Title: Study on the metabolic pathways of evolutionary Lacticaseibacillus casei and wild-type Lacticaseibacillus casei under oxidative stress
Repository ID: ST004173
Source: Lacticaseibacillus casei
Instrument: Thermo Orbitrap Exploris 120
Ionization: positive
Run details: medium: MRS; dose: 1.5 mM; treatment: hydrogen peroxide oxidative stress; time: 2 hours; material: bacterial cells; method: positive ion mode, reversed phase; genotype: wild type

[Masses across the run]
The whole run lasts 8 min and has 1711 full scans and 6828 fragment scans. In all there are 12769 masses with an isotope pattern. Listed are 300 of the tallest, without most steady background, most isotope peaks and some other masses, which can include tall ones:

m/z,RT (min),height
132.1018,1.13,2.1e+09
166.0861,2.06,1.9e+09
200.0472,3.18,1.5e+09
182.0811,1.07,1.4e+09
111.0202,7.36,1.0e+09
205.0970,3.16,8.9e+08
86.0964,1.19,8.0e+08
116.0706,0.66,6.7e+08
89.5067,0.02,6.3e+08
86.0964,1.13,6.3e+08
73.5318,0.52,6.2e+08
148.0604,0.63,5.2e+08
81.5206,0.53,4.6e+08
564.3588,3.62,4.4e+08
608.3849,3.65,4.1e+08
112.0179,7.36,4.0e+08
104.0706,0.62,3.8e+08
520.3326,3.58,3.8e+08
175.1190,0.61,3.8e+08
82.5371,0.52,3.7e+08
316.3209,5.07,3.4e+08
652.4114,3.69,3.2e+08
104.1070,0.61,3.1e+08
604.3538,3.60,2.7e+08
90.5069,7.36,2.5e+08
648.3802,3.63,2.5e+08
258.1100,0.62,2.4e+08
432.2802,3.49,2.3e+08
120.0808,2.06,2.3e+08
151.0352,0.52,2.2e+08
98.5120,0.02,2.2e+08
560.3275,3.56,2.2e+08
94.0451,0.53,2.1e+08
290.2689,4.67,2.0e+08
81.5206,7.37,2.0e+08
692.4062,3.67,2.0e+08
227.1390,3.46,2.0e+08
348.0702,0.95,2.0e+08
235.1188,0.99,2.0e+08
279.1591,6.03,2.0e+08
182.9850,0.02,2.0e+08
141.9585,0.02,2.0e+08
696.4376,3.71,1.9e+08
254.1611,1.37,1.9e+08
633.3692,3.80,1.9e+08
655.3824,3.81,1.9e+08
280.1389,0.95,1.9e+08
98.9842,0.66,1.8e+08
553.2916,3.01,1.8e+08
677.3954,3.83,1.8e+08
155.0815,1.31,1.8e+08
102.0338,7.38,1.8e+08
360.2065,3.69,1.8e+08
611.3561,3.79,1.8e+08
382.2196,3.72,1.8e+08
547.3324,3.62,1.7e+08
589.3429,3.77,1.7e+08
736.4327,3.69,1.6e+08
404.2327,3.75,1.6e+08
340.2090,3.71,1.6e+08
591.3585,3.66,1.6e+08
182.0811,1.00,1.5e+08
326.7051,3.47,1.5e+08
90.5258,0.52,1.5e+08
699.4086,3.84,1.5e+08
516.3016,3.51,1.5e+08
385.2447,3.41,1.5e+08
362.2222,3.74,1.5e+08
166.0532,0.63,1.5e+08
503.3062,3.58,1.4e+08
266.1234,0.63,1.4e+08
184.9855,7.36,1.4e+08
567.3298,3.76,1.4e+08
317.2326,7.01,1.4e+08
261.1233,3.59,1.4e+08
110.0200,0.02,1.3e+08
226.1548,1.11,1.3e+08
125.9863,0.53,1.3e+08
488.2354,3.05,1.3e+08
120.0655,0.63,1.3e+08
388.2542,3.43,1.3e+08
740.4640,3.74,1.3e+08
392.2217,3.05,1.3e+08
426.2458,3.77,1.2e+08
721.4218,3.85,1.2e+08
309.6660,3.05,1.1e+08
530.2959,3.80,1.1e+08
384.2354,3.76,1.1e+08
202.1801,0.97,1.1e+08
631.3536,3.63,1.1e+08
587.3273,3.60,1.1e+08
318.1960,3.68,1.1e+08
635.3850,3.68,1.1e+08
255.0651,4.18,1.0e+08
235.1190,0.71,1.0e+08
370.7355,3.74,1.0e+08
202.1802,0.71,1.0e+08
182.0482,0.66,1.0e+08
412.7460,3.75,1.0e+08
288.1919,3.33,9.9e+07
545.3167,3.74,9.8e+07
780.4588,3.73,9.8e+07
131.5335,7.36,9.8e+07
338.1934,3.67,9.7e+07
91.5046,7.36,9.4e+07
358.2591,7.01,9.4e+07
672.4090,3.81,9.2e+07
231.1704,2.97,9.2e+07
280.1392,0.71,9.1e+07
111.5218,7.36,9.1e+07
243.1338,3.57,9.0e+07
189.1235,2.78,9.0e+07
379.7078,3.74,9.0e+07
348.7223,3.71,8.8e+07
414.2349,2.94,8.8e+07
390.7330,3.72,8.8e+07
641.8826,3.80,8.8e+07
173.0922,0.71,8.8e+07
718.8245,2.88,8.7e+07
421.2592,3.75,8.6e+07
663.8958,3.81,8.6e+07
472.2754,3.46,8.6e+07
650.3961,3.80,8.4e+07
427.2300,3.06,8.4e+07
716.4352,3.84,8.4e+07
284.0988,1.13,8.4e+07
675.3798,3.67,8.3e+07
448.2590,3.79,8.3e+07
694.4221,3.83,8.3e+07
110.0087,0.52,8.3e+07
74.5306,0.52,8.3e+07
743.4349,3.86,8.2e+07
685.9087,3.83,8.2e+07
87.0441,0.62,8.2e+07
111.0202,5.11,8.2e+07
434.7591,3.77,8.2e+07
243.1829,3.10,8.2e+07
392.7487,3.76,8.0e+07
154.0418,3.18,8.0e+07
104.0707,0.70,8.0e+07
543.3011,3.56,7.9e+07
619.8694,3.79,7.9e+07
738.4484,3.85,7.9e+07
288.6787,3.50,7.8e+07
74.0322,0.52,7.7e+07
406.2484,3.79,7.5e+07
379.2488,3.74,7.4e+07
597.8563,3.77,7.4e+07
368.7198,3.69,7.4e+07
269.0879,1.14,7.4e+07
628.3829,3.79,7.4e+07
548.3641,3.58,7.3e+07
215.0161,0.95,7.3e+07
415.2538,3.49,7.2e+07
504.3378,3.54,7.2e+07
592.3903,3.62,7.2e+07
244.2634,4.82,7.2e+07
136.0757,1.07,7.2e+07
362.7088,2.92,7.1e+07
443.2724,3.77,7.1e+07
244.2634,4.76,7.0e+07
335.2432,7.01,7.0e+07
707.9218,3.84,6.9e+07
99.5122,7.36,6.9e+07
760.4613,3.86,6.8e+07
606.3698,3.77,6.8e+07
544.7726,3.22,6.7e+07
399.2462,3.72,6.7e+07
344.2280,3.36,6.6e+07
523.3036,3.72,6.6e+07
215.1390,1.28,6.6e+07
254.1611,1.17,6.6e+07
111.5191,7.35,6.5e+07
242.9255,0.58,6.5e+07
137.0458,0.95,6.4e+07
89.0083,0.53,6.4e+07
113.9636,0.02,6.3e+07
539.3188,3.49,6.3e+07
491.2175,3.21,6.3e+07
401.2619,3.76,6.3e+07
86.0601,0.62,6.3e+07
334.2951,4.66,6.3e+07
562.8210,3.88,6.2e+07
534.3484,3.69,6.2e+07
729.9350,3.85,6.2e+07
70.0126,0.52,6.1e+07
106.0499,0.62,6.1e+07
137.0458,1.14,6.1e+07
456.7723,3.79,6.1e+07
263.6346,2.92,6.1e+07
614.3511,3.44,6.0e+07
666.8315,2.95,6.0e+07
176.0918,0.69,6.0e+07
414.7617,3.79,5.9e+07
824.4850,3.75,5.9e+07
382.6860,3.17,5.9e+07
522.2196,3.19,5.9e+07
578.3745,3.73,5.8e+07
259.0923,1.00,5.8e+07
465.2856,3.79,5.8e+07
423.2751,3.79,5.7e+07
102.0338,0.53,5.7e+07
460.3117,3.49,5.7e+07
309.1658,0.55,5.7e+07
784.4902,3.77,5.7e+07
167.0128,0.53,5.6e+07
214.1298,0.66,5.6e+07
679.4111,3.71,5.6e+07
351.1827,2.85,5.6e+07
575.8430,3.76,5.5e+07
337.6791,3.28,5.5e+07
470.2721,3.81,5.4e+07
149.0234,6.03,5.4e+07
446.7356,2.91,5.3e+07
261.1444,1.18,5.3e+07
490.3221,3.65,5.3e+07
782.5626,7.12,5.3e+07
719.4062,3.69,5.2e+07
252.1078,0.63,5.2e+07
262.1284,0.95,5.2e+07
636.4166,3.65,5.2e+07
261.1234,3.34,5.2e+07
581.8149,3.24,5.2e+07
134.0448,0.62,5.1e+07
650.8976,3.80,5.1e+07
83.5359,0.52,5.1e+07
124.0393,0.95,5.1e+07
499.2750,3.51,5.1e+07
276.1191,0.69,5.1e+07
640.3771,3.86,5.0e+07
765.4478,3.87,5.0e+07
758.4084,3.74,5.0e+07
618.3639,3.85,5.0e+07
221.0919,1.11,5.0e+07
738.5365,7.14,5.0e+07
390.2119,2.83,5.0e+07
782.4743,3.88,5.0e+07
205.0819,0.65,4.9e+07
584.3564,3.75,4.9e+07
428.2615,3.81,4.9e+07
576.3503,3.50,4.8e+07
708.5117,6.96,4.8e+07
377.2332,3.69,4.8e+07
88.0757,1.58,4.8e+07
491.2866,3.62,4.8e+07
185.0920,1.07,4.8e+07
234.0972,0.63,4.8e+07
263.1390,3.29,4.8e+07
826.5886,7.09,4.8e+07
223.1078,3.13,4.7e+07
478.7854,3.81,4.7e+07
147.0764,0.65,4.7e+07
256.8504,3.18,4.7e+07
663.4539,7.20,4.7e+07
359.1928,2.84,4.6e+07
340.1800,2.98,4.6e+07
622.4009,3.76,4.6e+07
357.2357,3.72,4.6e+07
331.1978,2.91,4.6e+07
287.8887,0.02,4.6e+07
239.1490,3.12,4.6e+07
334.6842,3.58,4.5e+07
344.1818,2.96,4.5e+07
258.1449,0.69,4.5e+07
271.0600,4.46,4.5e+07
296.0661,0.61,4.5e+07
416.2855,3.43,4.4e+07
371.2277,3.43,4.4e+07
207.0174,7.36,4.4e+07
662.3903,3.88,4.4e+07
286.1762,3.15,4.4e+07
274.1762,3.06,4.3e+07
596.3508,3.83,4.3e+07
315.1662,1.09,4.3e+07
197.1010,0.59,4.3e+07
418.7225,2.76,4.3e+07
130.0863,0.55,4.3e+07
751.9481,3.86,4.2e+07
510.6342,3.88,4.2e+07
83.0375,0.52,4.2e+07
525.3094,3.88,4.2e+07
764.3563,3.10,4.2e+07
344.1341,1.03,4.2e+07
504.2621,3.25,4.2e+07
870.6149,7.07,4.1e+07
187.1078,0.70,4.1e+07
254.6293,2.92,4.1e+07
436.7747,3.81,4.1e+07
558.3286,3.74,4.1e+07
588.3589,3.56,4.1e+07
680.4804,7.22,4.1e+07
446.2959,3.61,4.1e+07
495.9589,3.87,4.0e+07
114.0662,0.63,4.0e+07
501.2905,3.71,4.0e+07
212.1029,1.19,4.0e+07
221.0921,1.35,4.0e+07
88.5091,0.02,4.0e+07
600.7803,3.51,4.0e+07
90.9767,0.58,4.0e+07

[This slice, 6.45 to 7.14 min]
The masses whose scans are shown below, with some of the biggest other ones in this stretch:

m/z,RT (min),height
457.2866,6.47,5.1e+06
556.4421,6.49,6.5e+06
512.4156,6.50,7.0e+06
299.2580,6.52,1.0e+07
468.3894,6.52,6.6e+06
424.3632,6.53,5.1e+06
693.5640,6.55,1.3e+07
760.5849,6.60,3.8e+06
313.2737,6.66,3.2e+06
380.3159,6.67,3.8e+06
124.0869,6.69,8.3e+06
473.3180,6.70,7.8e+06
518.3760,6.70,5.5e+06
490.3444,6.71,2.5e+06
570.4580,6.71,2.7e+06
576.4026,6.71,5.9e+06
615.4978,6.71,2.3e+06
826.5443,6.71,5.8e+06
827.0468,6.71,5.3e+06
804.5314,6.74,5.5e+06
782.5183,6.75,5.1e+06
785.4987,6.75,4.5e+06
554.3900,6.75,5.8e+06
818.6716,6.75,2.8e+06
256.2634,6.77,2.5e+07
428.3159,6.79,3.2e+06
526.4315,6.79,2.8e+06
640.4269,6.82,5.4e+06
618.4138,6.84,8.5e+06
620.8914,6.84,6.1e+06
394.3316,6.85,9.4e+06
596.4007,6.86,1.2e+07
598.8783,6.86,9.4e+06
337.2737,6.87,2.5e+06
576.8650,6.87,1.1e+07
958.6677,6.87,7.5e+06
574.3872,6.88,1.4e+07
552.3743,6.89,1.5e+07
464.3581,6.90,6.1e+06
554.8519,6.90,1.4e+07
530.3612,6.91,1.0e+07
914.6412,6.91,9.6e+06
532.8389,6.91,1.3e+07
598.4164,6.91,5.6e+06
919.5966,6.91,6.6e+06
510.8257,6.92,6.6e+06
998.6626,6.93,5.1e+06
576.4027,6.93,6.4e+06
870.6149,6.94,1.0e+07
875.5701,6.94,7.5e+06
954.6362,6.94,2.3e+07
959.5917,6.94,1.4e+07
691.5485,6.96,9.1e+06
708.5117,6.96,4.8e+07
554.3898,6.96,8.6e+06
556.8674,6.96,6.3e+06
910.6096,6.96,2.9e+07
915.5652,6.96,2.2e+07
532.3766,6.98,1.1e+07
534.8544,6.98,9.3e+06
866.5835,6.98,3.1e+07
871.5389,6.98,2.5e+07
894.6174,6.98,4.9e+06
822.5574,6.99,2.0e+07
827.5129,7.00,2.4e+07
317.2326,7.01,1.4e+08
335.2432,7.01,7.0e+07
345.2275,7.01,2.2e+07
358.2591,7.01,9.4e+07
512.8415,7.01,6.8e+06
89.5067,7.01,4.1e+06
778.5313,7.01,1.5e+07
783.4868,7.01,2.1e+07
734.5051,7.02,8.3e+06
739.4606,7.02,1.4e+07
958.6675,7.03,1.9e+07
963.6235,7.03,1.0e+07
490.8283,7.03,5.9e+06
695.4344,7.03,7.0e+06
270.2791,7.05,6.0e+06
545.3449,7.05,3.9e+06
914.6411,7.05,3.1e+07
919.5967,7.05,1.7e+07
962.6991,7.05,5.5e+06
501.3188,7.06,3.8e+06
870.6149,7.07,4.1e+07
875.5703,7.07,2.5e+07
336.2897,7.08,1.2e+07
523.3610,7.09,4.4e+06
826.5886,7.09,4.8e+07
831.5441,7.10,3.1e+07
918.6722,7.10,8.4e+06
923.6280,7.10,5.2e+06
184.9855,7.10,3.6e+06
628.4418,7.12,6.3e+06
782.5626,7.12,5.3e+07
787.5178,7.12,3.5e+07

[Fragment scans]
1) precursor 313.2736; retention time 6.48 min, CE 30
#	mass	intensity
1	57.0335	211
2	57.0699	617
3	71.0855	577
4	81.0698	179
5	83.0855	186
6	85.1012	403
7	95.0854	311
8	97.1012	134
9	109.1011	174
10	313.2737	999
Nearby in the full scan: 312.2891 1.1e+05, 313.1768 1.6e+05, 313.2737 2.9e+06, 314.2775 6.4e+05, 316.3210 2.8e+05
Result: The ion is C19H37O3+. Estimated probability 1.00. Class: Glycerolipids.
Peak assignments:
57.0335 C3H5O+
57.0699 C4H9+
71.0855 C5H11+
81.0698 C6H9+
83.0855 C6H11+
85.1012 C6H13+
95.0854 C7H11+
97.1012 C7H13+
109.1011 C8H13+
313.2737 C19H37O3+ precursor

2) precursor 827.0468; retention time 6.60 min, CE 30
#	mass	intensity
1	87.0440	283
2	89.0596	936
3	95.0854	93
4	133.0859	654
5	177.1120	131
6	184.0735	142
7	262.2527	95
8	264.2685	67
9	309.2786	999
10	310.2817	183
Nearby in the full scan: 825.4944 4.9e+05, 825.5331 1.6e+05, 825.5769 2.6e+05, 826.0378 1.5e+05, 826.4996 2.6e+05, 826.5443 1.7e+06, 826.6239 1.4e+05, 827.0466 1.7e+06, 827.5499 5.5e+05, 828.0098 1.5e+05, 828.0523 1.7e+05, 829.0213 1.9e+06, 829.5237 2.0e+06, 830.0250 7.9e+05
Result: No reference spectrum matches. No formula scored well. Small ions: 133.0859 C6H13O3+, 95.0854 C7H11+, 89.0596 C4H9O2+, 87.0440 C4H7O2+. The spectrum may be mixed.

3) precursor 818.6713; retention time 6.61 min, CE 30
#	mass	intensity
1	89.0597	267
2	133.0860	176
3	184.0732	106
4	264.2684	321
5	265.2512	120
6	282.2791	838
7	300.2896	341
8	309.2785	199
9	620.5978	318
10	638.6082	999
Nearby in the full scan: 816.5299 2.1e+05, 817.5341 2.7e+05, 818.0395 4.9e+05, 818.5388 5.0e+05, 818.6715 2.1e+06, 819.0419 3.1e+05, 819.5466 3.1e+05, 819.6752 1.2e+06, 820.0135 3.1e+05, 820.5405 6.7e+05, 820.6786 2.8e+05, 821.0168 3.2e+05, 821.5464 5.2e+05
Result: Ion C46H92NO10+, likely [M+H]+ of C46H91NO10; structure open. Estimated probability 0.99.
Peak assignments:
264.2684 C18H34N+
282.2791 C18H36NO+
300.2896 C18H38NO2+
309.2785 C20H37O2+
620.5978 C40H78NO3+
638.6082 C40H80NO4+

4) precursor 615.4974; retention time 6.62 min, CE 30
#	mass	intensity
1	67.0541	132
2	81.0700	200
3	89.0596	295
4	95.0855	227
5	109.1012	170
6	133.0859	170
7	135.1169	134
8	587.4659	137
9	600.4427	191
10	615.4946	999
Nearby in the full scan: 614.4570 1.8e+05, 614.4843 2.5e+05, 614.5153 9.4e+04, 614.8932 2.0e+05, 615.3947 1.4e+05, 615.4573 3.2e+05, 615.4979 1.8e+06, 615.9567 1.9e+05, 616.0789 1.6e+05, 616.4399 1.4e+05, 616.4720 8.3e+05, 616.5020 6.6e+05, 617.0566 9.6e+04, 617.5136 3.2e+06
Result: C39H67O5+ fits the precursor's mass; [M+H]+ of C39H66O5. Structure not assigned.
Peak assignments:
67.0541 C5H7+
81.0700 C6H9+
95.0855 C7H11+
109.1012 C8H13+
135.1169 C10H15+
587.4659 C37H63O5+ (C2H4 lost)
615.4946 C39H67O5+ precursor

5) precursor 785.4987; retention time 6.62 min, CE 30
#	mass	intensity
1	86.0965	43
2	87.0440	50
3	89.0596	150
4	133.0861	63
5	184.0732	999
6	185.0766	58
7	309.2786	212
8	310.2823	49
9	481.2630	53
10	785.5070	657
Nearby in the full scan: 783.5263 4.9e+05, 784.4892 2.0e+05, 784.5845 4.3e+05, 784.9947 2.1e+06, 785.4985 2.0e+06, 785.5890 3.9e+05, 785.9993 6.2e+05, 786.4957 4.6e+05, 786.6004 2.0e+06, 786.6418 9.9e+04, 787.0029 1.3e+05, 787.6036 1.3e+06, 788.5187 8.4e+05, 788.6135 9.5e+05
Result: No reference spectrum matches. No formula scored well. Small ions: 133.0861 C6H13O3+, 89.0596 C4H9O2+. The spectrum may be mixed.

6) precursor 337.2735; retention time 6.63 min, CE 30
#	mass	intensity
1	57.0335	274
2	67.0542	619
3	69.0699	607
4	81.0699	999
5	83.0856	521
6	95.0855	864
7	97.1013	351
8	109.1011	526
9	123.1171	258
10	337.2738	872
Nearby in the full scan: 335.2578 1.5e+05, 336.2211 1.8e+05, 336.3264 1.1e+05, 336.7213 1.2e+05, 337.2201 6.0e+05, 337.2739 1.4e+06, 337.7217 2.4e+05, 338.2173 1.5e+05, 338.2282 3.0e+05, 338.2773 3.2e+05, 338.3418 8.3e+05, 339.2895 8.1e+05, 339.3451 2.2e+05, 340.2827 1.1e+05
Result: The ion is C21H37O3+. Estimated probability 1.00.
Peak assignments:
57.0335 C3H5O+
67.0542 C5H7+
69.0699 C5H9+
81.0699 C6H9+
83.0856 C6H11+
95.0855 C7H11+
97.1013 C7H13+
109.1011 C8H13+
123.1171 C9H15+
337.2738 C21H37O3+ precursor

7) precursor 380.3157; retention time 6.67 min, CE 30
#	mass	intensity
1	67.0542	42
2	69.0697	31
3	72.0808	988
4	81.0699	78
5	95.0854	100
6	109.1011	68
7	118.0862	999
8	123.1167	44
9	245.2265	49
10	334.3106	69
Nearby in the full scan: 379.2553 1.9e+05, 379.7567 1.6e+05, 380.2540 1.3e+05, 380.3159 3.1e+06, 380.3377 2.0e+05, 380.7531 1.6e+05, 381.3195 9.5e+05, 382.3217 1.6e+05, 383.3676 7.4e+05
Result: Ion C23H42NO3+, likely [M+H]+ of C23H41NO3; structure open. Estimated probability 0.97. Class: Carboxylic acids and derivatives.
Peak assignments:
67.0542 C5H7+
72.0808 C4H10N+
81.0699 C6H9+
95.0854 C7H11+
109.1011 C8H13+
118.0862 C5H12NO2+
123.1167 C9H15+
245.2265 C18H29+
334.3106 C22H40NO+ (CH2O2 lost)

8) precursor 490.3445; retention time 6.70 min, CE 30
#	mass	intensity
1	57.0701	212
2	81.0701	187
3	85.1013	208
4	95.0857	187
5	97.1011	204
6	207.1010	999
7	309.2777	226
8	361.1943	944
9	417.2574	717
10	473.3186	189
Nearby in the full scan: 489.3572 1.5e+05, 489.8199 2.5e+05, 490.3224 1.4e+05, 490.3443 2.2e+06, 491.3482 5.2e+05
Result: Tentative composition C29H49NO3P+. This ion alone may not settle the call.

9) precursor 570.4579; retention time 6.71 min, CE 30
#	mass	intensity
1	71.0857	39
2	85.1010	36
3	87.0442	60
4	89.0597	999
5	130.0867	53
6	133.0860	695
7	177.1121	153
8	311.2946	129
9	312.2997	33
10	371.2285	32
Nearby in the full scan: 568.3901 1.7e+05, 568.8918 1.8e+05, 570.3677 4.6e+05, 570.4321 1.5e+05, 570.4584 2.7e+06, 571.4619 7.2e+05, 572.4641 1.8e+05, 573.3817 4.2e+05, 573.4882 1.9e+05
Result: Ion C29H64NO9+, likely [M+NH4]+ of C29H60O9; structure open. Estimated probability 0.94.
Possible structures for C29H60O9 [M+NH4]+ (probability):
26% CCCCCCCCCCCC(C)OCCOCCOCCOCCOCCOCCOCCOCCO
14% CCCCCCCCCCCCCOCCOCCOCCOCCOCCOCCOCCOCCO
4% CCCCCCCCCCC(CC)OCCOCCOCCOCCOCCOCCOCCOCCO (in silico)
3% CCCCCCC(CCCCCC)OCCOCCOCCOCCOCCOCCOCCOCCO (in silico)
53% something else
Peak assignments:
87.0442 C4H7O2+
89.0597 C4H9O2+
133.0860 C6H13O3+
177.1121 C8H17O4+
311.2946 C20H39O2+

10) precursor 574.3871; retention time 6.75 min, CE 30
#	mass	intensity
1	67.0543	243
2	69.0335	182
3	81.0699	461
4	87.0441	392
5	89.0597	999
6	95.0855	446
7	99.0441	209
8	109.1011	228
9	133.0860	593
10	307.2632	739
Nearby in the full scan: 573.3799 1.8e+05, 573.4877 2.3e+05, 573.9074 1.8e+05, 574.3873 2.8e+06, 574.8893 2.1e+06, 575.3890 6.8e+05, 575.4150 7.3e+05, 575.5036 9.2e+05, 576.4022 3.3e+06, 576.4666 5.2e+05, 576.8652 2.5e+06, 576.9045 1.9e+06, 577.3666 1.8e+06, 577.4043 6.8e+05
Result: C30H57NO7P+ fits the precursor's mass; [M+H]+ of C30H56NO7P. Structure not assigned.
Peak assignments:
67.0543 C5H7+
69.0335 C4H5O+
81.0699 C6H9+
87.0441 C4H7O2+
95.0855 C7H11+
99.0441 C5H7O2+
109.1011 C8H13+
307.2632 C20H35O2+

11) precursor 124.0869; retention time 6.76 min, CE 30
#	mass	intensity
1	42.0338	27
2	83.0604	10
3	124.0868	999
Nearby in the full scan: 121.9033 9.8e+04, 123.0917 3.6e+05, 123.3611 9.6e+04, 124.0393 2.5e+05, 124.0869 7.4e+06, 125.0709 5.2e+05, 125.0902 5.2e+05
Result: The ion is C6H10N3+. Estimated probability 0.98.
Peak assignments:
42.0338 C2H4N+ (C4H6N2 lost)
83.0604 C4H7N2+ (C2H3N lost)
124.0868 C6H10N3+ precursor

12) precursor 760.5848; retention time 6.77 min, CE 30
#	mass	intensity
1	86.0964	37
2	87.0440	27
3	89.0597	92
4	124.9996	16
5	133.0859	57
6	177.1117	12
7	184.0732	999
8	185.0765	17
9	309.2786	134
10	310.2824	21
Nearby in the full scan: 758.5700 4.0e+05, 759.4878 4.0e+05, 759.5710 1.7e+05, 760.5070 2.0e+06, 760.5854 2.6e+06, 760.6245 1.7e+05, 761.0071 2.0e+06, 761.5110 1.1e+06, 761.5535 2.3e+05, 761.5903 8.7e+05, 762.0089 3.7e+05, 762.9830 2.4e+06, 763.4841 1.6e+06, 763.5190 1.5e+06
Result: Ion C42H83NO8P+, likely [M+H]+ of C42H82NO8P; structure open. This scan alone may not settle the call. Estimated probability 0.87. The spectrum may be mixed.
Peak assignments:
184.0732 C5H15NO4P+
309.2786 C20H37O2+

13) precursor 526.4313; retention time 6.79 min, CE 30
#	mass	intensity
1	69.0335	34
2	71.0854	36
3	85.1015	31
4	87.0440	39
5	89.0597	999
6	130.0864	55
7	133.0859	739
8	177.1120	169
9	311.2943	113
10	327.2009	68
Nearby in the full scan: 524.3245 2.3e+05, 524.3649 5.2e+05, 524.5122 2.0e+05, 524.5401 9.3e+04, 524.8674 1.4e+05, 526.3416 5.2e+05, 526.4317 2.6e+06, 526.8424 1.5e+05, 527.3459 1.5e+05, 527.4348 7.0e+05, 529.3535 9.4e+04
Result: Ion C27H60NO8+, likely [M+NH4]+ of C27H56O8; structure open. Estimated probability 0.97.
Possible structures for C27H56O8 [M+NH4]+ (probability):
19% CCCCCCCCCCCCCOCCOCCOCCOCCOCCOCCOCCO
10% CCCCCCCCCCCC(C)OCCOCCOCCOCCOCCOCCOCCO (in silico)
71% something else
Peak assignments:
327.2009 C14H31O8+

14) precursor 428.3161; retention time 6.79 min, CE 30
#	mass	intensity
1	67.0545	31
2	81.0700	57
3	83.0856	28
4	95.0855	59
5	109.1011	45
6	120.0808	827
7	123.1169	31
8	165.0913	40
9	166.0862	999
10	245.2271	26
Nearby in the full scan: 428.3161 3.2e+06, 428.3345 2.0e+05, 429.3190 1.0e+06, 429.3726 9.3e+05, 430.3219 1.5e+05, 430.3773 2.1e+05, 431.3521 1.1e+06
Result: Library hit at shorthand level: FA 18:2 amide of phenylalanine | C27H41NO3 | [M+H]+. The chain is known only by its carbons and double bonds.
Peak assignments:
81.0700 C6H9+
83.0856 C6H11+
95.0855 C7H11+
109.1011 C8H13+
120.0808 C8H10N+
123.1169 C9H15+
165.0913 C10H13O2+
166.0862 C9H12NO2+
245.2271 C18H29+

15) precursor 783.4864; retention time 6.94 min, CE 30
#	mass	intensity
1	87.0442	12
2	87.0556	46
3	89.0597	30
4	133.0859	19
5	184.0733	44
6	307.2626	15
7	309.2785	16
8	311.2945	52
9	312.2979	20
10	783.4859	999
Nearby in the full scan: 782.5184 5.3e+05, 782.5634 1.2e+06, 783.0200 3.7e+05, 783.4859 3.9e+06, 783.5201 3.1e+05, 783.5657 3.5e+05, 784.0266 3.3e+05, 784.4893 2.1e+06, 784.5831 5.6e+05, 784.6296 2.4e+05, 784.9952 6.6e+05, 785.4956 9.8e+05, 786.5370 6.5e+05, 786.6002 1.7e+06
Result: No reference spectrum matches. No formula scored well. Small ions: 133.0859 C6H13O3+, 89.0597 C4H9O2+, 87.0556 C3H7N2O+, 87.0442 C4H7O2+.

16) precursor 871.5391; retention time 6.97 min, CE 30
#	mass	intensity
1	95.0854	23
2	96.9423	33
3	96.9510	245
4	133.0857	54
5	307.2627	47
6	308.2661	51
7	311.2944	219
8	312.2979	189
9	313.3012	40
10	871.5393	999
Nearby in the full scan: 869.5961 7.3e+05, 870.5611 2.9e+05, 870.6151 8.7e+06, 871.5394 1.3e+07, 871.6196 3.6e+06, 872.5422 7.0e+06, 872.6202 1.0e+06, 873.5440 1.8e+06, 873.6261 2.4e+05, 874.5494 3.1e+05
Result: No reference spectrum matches. No formula scored well. Small ions: 133.0857 C6H13O3+, 95.0854 C7H11+.

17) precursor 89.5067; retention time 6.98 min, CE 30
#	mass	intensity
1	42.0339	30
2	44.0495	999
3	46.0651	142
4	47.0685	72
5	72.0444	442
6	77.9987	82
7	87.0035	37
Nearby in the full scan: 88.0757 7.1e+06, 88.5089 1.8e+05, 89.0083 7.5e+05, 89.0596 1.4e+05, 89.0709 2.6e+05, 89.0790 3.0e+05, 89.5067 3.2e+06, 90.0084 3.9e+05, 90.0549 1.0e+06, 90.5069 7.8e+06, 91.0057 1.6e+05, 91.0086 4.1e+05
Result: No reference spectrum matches. No formula scored well.

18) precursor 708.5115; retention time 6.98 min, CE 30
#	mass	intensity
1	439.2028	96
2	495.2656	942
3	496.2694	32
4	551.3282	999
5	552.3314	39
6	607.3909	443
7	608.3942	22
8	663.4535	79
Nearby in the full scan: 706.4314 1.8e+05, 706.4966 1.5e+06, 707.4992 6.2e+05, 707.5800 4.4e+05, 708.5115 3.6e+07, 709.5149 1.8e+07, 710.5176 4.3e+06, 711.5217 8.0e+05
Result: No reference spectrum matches. Candidate ion formulas, none certain: C44H71NO4P+ 0.32.

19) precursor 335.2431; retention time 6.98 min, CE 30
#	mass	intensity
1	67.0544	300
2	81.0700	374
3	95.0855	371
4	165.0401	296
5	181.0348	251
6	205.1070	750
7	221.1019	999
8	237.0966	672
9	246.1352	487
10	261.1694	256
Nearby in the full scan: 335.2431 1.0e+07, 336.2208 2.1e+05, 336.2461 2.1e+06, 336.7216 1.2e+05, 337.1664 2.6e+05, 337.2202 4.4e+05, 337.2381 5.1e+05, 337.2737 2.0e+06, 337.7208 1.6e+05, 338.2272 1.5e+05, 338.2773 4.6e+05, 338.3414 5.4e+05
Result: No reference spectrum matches. No formula scored well. Small ions: 95.0855 C7H11+, 81.0700 C6H9+, 67.0544 C5H7+.

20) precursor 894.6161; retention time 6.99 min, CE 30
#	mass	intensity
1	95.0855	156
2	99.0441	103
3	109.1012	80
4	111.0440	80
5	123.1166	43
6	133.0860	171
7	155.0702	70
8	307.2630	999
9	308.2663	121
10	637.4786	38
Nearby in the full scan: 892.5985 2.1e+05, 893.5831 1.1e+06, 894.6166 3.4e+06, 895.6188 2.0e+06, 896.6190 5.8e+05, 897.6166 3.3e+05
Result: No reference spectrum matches. No formula scored well. Small ions: 155.0702 C8H11O3+, 133.0860 C6H13O3+, 111.0440 C6H7O2+, 109.1012 C8H13+, 99.0441 C5H7O2+, 95.0855 C7H11+.

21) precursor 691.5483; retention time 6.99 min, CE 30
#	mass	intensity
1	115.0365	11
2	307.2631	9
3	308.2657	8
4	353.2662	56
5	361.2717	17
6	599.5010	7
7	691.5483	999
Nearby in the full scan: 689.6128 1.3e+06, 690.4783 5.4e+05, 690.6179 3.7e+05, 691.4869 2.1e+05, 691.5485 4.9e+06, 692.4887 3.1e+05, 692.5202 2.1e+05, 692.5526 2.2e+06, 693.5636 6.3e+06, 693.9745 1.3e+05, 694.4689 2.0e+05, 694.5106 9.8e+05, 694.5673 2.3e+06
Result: Ion C40H76NaO7+, likely [M+Na]+ of C40H76O7; structure open. This ion alone may not settle the call. Estimated probability 0.73.
Peak assignments:
115.0365 C3H8NaO3+
307.2631 C20H35O2+
353.2662 C19H38NaO4+
361.2717 C21H38NaO3+
599.5010 C37H68NaO4+ (C3H8O3 lost)
691.5483 C40H76NaO7+ precursor

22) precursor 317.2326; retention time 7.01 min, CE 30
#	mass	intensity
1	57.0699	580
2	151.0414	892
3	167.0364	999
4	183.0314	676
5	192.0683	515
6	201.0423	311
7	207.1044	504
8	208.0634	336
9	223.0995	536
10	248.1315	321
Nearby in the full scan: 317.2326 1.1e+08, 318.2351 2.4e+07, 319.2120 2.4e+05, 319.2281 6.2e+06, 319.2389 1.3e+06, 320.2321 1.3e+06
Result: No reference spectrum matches. No formula scored well. Small ions: 57.0699 C4H9+.

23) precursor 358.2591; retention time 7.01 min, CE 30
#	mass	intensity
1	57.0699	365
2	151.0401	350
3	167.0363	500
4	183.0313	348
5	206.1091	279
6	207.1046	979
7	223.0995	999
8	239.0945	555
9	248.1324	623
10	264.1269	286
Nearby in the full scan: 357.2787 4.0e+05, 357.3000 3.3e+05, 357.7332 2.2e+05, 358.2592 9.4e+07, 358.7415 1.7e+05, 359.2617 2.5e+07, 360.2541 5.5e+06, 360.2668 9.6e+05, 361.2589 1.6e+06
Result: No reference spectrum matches. No formula scored well. Small ions: 57.0699 C4H9+.

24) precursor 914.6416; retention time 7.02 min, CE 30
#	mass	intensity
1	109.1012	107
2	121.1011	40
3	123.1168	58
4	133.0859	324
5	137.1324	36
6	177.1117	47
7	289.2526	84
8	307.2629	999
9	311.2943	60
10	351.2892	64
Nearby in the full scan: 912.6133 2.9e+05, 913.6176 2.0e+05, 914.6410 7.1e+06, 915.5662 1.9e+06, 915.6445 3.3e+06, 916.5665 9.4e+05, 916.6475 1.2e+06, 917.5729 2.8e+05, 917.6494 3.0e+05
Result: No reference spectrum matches. No formula scored well. Small ions: 133.0859 C6H13O3+, 123.1168 C9H15+, 109.1012 C8H13+.

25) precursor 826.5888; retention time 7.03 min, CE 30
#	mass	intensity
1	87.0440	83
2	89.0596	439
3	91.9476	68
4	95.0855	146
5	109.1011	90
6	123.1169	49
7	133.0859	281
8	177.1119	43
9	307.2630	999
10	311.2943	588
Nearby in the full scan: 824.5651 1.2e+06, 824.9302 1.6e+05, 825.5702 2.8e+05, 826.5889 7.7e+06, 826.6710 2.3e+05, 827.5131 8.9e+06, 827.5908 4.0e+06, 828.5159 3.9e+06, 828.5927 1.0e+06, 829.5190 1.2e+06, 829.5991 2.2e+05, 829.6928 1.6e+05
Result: Ion C42H84NO14+, likely [M+NH4]+ of C42H80O14; structure open. This scan alone may not settle the call. Estimated probability 0.74.
Possible structures for C42H80O14 [M+NH4]+ (probability):
13% CCCCCC=CCC=CCCCCCCCC(=O)OCCOCCOCCOCCOCCOCCOCCOCCOCCOCCOCCOCCO (in silico)
87% something else
Peak assignments:
87.0440 C4H7O2+
89.0596 C4H9O2+
95.0855 C7H11+
109.1011 C8H13+
123.1169 C9H15+
133.0859 C6H13O3+
177.1119 C8H17O4+
307.2630 C20H35O2+
311.2943 C20H39O2+

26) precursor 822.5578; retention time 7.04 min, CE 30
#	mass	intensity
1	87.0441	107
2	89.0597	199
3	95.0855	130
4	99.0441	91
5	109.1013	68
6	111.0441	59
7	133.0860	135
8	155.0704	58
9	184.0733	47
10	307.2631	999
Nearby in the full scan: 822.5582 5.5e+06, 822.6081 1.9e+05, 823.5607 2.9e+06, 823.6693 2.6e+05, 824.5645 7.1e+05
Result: Ion C42H80NO14+, likely [M+NH4]+ of C42H76O14; structure open. Estimated probability 0.76.
Peak assignments:
87.0441 C4H7O2+
89.0597 C4H9O2+
95.0855 C7H11+
99.0441 C5H7O2+
109.1013 C8H13+
111.0441 C6H7O2+
133.0860 C6H13O3+
155.0704 C8H11O3+
307.2631 C20H35O2+

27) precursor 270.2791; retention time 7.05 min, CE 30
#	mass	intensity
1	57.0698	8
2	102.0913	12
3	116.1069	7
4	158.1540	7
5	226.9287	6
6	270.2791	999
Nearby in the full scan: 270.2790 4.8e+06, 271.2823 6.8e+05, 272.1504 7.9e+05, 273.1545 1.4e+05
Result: The ion is C17H36NO+. Estimated probability 1.00.
Possible structures for C17H35NO [M+H]+ (probability):
7% Heptadecanamide, CCCCCCCCCCCCCCCCC(N)=O
6% Capsi-amide, CC(=O)NCCCCCCCCCCCCC(C)C
87% something else
Peak assignments:
57.0698 C4H9+
102.0913 C5H12NO+
116.1069 C6H14NO+
158.1540 C9H20NO+
270.2791 C17H36NO+ precursor

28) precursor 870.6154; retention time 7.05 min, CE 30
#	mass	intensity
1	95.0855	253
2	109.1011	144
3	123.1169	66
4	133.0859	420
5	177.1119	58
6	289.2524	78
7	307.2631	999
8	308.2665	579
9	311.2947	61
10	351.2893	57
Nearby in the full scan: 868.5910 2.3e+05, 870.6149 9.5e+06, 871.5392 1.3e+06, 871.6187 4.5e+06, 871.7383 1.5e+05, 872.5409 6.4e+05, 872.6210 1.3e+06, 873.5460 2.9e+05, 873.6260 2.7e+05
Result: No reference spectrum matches. No formula scored well. Small ions: 133.0859 C6H13O3+, 123.1169 C9H15+, 109.1011 C8H13+, 95.0855 C7H11+.

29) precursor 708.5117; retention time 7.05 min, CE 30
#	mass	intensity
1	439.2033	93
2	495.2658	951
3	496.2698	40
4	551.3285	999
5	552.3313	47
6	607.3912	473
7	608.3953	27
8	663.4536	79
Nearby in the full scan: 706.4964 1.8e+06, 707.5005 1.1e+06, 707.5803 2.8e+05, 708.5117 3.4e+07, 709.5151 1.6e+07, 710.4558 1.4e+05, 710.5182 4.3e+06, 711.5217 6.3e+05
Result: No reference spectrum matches. Candidate ion formulas, none certain: C44H71NO4P+ 0.30.

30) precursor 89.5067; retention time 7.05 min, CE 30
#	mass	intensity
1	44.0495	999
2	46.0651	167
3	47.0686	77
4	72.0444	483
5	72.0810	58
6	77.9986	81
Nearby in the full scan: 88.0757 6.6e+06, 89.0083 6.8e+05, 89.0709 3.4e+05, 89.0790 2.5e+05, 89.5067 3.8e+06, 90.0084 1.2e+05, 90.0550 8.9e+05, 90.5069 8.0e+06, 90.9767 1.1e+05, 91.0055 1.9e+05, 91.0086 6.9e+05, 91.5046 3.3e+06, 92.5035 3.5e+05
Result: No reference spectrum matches. No formula scored well.

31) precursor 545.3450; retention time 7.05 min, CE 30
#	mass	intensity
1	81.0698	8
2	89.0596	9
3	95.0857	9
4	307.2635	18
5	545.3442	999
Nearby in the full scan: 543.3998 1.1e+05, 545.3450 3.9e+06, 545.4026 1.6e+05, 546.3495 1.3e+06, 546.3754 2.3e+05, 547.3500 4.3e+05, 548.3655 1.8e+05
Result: Tentatively CC(C)C1=CC2=CCC3C(C)(C(=O)OCCOCCOCCOCCOCCO)CCCC3(C)C2CC1 (C30H50O7, [M+Na]+). This ion alone may not settle the call. Estimated probability 0.64.
Peak assignments:
81.0698 C6H9+
95.0857 C7H11+
307.2635 C20H35O2+
545.3442 C30H50NaO7+ precursor

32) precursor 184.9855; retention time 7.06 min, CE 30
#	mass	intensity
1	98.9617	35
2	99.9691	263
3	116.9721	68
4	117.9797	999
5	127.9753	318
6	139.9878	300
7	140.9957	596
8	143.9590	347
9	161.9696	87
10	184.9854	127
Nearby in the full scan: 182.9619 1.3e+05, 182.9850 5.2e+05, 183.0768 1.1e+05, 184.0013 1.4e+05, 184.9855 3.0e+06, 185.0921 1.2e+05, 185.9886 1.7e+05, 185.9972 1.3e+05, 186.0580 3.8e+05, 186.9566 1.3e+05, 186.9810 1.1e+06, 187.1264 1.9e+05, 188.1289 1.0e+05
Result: Likely inorganic or metal-containing ion. Estimated probability 0.80.

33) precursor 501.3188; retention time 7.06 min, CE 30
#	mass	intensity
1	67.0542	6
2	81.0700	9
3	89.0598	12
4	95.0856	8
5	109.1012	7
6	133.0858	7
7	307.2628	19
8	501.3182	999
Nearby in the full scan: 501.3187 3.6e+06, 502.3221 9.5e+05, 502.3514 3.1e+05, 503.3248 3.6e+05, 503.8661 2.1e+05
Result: Ion C28H46NaO6+, likely [M+Na]+ of C28H46O6; structure open. This ion alone may not settle the call. Estimated probability 0.88.
Peak assignments:
67.0542 C5H7+
81.0700 C6H9+
95.0856 C7H11+
109.1012 C8H13+
307.2628 C20H35O2+
501.3182 C28H46NaO6+ precursor

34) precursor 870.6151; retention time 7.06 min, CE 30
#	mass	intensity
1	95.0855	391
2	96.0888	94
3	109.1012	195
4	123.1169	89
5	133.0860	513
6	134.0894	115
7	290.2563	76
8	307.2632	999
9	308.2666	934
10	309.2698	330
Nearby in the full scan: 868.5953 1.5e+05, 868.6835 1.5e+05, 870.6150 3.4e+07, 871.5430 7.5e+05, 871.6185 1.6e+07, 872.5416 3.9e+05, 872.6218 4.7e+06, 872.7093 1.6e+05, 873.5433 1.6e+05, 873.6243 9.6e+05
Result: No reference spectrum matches. No formula scored well. Small ions: 133.0860 C6H13O3+, 123.1169 C9H15+, 109.1012 C8H13+, 95.0855 C7H11+.

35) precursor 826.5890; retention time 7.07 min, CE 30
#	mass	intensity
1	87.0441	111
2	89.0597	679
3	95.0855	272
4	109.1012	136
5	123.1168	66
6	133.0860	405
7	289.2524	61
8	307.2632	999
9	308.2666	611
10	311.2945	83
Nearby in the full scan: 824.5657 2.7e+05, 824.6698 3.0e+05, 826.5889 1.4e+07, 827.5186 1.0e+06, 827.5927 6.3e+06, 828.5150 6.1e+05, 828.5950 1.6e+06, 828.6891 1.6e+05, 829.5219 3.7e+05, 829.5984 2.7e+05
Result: Ion C42H84NO14+, likely [M+NH4]+ of C42H80O14; structure open. This scan alone may not settle the call. Estimated probability 0.74.
Possible structures for C42H80O14 [M+NH4]+ (probability):
13% CCCCCC=CCC=CCCCCCCCC(=O)OCCOCCOCCOCCOCCOCCOCCOCCOCCOCCOCCOCCO (in silico)
87% something else
Peak assignments:
87.0441 C4H7O2+
89.0597 C4H9O2+
95.0855 C7H11+
109.1012 C8H13+
123.1168 C9H15+
133.0860 C6H13O3+
289.2524 C20H33O+
307.2632 C20H35O2+
311.2945 C20H39O2+

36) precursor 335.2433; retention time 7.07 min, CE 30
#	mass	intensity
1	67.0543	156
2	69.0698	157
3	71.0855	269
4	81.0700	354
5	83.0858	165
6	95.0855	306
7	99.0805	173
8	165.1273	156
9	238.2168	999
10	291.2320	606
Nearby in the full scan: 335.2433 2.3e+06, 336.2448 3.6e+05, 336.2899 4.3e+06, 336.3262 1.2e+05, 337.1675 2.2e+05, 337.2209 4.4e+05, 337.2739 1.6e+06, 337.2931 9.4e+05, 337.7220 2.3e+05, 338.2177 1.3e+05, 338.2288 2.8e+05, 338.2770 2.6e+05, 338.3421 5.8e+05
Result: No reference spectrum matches. No formula scored well. Small ions: 99.0805 C6H11O+, 95.0855 C7H11+, 83.0858 C6H11+, 81.0700 C6H9+, 71.0855 C5H11+, 69.0698 C5H9+, 67.0543 C5H7+.

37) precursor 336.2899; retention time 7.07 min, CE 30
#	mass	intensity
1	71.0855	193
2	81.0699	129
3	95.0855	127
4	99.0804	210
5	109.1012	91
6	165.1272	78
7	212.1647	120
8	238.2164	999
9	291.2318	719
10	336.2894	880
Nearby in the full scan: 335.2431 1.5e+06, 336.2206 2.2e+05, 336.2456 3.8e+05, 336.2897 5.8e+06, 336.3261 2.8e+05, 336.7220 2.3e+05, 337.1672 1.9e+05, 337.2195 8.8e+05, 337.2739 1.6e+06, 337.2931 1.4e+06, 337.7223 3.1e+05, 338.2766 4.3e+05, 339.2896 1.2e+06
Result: Ion C21H38NO2+, likely [M+H]+ of C21H37NO2; structure open. Estimated probability 0.73.
Peak assignments:
71.0855 C5H11+
81.0699 C6H9+
95.0855 C7H11+
99.0804 C6H11O+
109.1012 C8H13+
165.1272 C11H17O+
212.1647 C12H22NO2+
238.2164 C15H28NO+ (C6H10O lost)
291.2318 C19H31O2+ (C2H7N lost)
336.2894 C21H38NO2+ precursor

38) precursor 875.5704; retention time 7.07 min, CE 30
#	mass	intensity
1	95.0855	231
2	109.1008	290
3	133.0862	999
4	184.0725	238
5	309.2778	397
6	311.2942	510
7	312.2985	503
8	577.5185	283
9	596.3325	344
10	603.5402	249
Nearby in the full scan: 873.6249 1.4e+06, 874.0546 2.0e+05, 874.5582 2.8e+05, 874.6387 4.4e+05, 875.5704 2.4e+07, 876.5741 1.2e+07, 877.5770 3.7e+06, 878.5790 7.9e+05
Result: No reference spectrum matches. No formula scored well. Small ions: 133.0862 C6H13O3+, 109.1008 C8H13+, 95.0855 C7H11+.

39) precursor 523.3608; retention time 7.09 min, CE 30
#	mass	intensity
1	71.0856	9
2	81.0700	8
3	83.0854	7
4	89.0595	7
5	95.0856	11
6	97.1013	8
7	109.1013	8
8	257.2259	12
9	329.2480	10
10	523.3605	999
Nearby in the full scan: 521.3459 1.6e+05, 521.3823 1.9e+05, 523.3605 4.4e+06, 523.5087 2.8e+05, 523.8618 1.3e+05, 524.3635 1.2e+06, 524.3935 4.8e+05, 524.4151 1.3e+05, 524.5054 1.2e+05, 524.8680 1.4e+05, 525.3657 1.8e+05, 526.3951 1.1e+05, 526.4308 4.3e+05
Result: The ion is C28H52NaO7+. This ion alone may not settle the call. Estimated probability 0.95.
Peak assignments:
71.0856 C5H11+
81.0700 C6H9+
83.0854 C6H11+
95.0856 C7H11+
97.1013 C7H13+
109.1013 C8H13+
257.2259 C19H29+
523.3605 C28H52NaO7+ precursor

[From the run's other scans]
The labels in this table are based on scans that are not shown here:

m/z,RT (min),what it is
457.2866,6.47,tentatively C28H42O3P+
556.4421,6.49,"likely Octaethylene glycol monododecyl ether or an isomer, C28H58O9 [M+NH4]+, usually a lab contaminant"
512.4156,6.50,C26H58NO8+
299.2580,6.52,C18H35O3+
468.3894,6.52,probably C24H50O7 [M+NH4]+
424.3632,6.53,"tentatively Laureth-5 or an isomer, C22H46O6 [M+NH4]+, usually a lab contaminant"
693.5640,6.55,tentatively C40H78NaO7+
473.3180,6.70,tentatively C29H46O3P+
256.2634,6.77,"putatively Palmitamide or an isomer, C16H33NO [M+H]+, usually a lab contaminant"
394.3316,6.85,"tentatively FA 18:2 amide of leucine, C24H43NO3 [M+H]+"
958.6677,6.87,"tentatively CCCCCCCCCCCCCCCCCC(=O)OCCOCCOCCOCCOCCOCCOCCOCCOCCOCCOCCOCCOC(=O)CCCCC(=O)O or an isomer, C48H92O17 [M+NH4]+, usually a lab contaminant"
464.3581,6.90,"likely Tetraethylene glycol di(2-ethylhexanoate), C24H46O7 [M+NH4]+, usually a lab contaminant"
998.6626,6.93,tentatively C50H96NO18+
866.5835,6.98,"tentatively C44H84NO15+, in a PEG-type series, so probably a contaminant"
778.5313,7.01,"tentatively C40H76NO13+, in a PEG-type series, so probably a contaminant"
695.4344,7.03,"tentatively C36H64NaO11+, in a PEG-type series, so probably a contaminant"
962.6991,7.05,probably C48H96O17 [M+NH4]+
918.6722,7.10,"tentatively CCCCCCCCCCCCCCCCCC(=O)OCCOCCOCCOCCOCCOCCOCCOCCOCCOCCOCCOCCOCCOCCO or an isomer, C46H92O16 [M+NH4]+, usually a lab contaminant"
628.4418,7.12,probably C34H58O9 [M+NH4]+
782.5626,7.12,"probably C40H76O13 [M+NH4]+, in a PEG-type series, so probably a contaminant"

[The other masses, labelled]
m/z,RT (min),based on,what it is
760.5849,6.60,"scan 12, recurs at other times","probably C42H82NO8P [M+H]+ (the spectrum may be mixed) (perhaps background, or a peak's tail)"
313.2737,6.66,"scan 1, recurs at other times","C19H37O3+ (perhaps background, or a peak's tail)"
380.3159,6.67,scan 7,probably C23H41NO3 [M+H]+
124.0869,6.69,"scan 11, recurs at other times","C6H10N3+ (perhaps background, or a peak's tail)"
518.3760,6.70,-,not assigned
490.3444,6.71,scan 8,tentatively C29H49NO3P+
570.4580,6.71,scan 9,probably C29H60O9 [M+NH4]+
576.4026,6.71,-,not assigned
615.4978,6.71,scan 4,probably C39H66O5 [M+H]+
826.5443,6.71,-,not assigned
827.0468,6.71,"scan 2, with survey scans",probably an isotope peak of 826.5443
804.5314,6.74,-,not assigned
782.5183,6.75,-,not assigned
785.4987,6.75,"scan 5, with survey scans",probably an isotope peak of 784.9960
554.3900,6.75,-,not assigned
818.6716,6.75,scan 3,probably C46H91NO10 [M+H]+
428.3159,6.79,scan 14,"putatively FA 18:2 amide of phenylalanine, C27H41NO3 [M+H]+"
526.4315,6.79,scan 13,probably C27H56O8 [M+NH4]+
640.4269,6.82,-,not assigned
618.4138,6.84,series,"likely an ethoxylated polymer, in a series 44.026 Da apart in neutral mass"
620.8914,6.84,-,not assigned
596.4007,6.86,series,"likely an ethoxylated polymer, in a series 44.026 Da apart in neutral mass"
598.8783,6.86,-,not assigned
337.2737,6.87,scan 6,C21H37O3+
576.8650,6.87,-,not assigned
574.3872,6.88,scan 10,"probably C30H56NO7P [M+H]+, in a PEG-type series, so probably a contaminant"
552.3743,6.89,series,"likely an ethoxylated polymer, in a series 44.026 Da apart in neutral mass"
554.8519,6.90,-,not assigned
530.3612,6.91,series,"likely an ethoxylated polymer, in a series 44.026 Da apart in neutral mass"
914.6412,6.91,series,"likely an ethoxylated polymer, in a series 44.026 Da apart in neutral mass"
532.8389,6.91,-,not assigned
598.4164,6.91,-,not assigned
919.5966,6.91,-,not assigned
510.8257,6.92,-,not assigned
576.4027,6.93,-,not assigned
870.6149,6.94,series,"likely an ethoxylated polymer, in a series 44.026 Da apart in neutral mass"
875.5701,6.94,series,"likely an ethoxylated polymer, in a series 44.026 Da apart in neutral mass"
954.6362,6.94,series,"likely an ethoxylated polymer, in a series 44.026 Da apart in neutral mass"
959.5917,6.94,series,"likely an ethoxylated polymer, in a series 44.026 Da apart in neutral mass"
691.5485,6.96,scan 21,probably C40H76O7 [M+Na]+
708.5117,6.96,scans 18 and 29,not assigned
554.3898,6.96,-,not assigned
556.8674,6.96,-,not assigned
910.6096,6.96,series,"likely an ethoxylated polymer, in a series 44.026 Da apart in neutral mass"
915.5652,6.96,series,"likely an ethoxylated polymer, in a series 44.026 Da apart in neutral mass"
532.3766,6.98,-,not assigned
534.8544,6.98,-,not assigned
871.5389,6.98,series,"likely an ethoxylated polymer, in a series 44.026 Da apart in neutral mass"
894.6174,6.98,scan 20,not assigned
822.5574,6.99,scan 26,"probably C42H76O14 [M+NH4]+, in a PEG-type series, so probably a contaminant"
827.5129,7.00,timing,"probably [M+Na]+ of the molecule that gives 822.5574 (C42H76O14), in a PEG-type series, so probably a contaminant"
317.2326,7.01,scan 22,not assigned
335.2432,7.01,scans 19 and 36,not assigned
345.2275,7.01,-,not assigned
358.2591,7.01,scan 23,not assigned
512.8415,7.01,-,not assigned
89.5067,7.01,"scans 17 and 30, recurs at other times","not assigned (perhaps background, or a peak's tail)"
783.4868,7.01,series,"likely an ethoxylated polymer, in a series 44.026 Da apart in neutral mass"
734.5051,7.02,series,"likely an ethoxylated polymer, in a series 44.026 Da apart in neutral mass"
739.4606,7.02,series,"likely an ethoxylated polymer, in a series 44.026 Da apart in neutral mass"
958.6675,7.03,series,"likely an ethoxylated polymer, in a series 44.026 Da apart in neutral mass"
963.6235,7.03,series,"likely an ethoxylated polymer, in a series 44.026 Da apart in neutral mass"
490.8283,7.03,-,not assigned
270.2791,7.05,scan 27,C17H36NO+
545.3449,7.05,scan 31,"tentatively CC(C)C1=CC2=CCC3C(C)(C(=O)OCCOCCOCCOCCOCCO)CCCC3(C)C2CC1, C30H50O7 [M+Na]+, usually a lab contaminant"
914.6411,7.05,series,"likely an ethoxylated polymer, in a series 44.026 Da apart in neutral mass"
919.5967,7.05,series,"likely an ethoxylated polymer, in a series 44.026 Da apart in neutral mass"
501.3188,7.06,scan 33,probably C28H46O6 [M+Na]+
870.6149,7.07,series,"likely an ethoxylated polymer, in a series 44.026 Da apart in neutral mass"
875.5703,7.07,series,"likely an ethoxylated polymer, in a series 44.026 Da apart in neutral mass"
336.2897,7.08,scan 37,probably C21H37NO2 [M+H]+
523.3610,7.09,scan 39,probably C28H52NaO7+
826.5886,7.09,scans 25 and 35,"probably C42H80O14 [M+NH4]+, in a PEG-type series, so probably a contaminant"
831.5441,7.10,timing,"probably [M+Na]+ of the molecule that gives 826.5886 (C42H80O14), in a PEG-type series, so probably a contaminant"
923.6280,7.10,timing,"probably [M+Na]+ of the molecule that gives 918.6722 (C46H92O16), usually a lab contaminant"
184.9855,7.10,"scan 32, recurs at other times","probably an inorganic or metal-containing ion (perhaps background, or a peak's tail)"
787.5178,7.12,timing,"probably [M+Na]+ of the molecule that gives 782.5626 (C40H76O13), in a PEG-type series, so probably a contaminant"

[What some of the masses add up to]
- At 6.99 min, 2 masses probably come from one molecule, C42H76O14, in a PEG-type series, so probably a contaminant: 822.5574 [M+NH4]+ and 827.5129 [M+Na]+.
- At 7.09 min, 2 masses probably come from one molecule, C42H80O14, in a PEG-type series, so probably a contaminant: 826.5886 [M+NH4]+ and 831.5441 [M+Na]+.
- At 7.10 min, 2 masses probably come from one molecule, tentatively CCCCCCCCCCCCCCCCCC(=O)OCCOCCOCCOCCOCCOCCOCCOCCOCCOCCOCCOCCOCCOCCO or an isomer (C46H92O16), usually a lab contaminant: 918.6722 [M+NH4]+ and 923.6280 [M+Na]+.
- At 7.12 min, 2 masses probably come from one molecule, C40H76O13, in a PEG-type series, so probably a contaminant: 782.5626 [M+NH4]+ and 787.5178 [M+Na]+.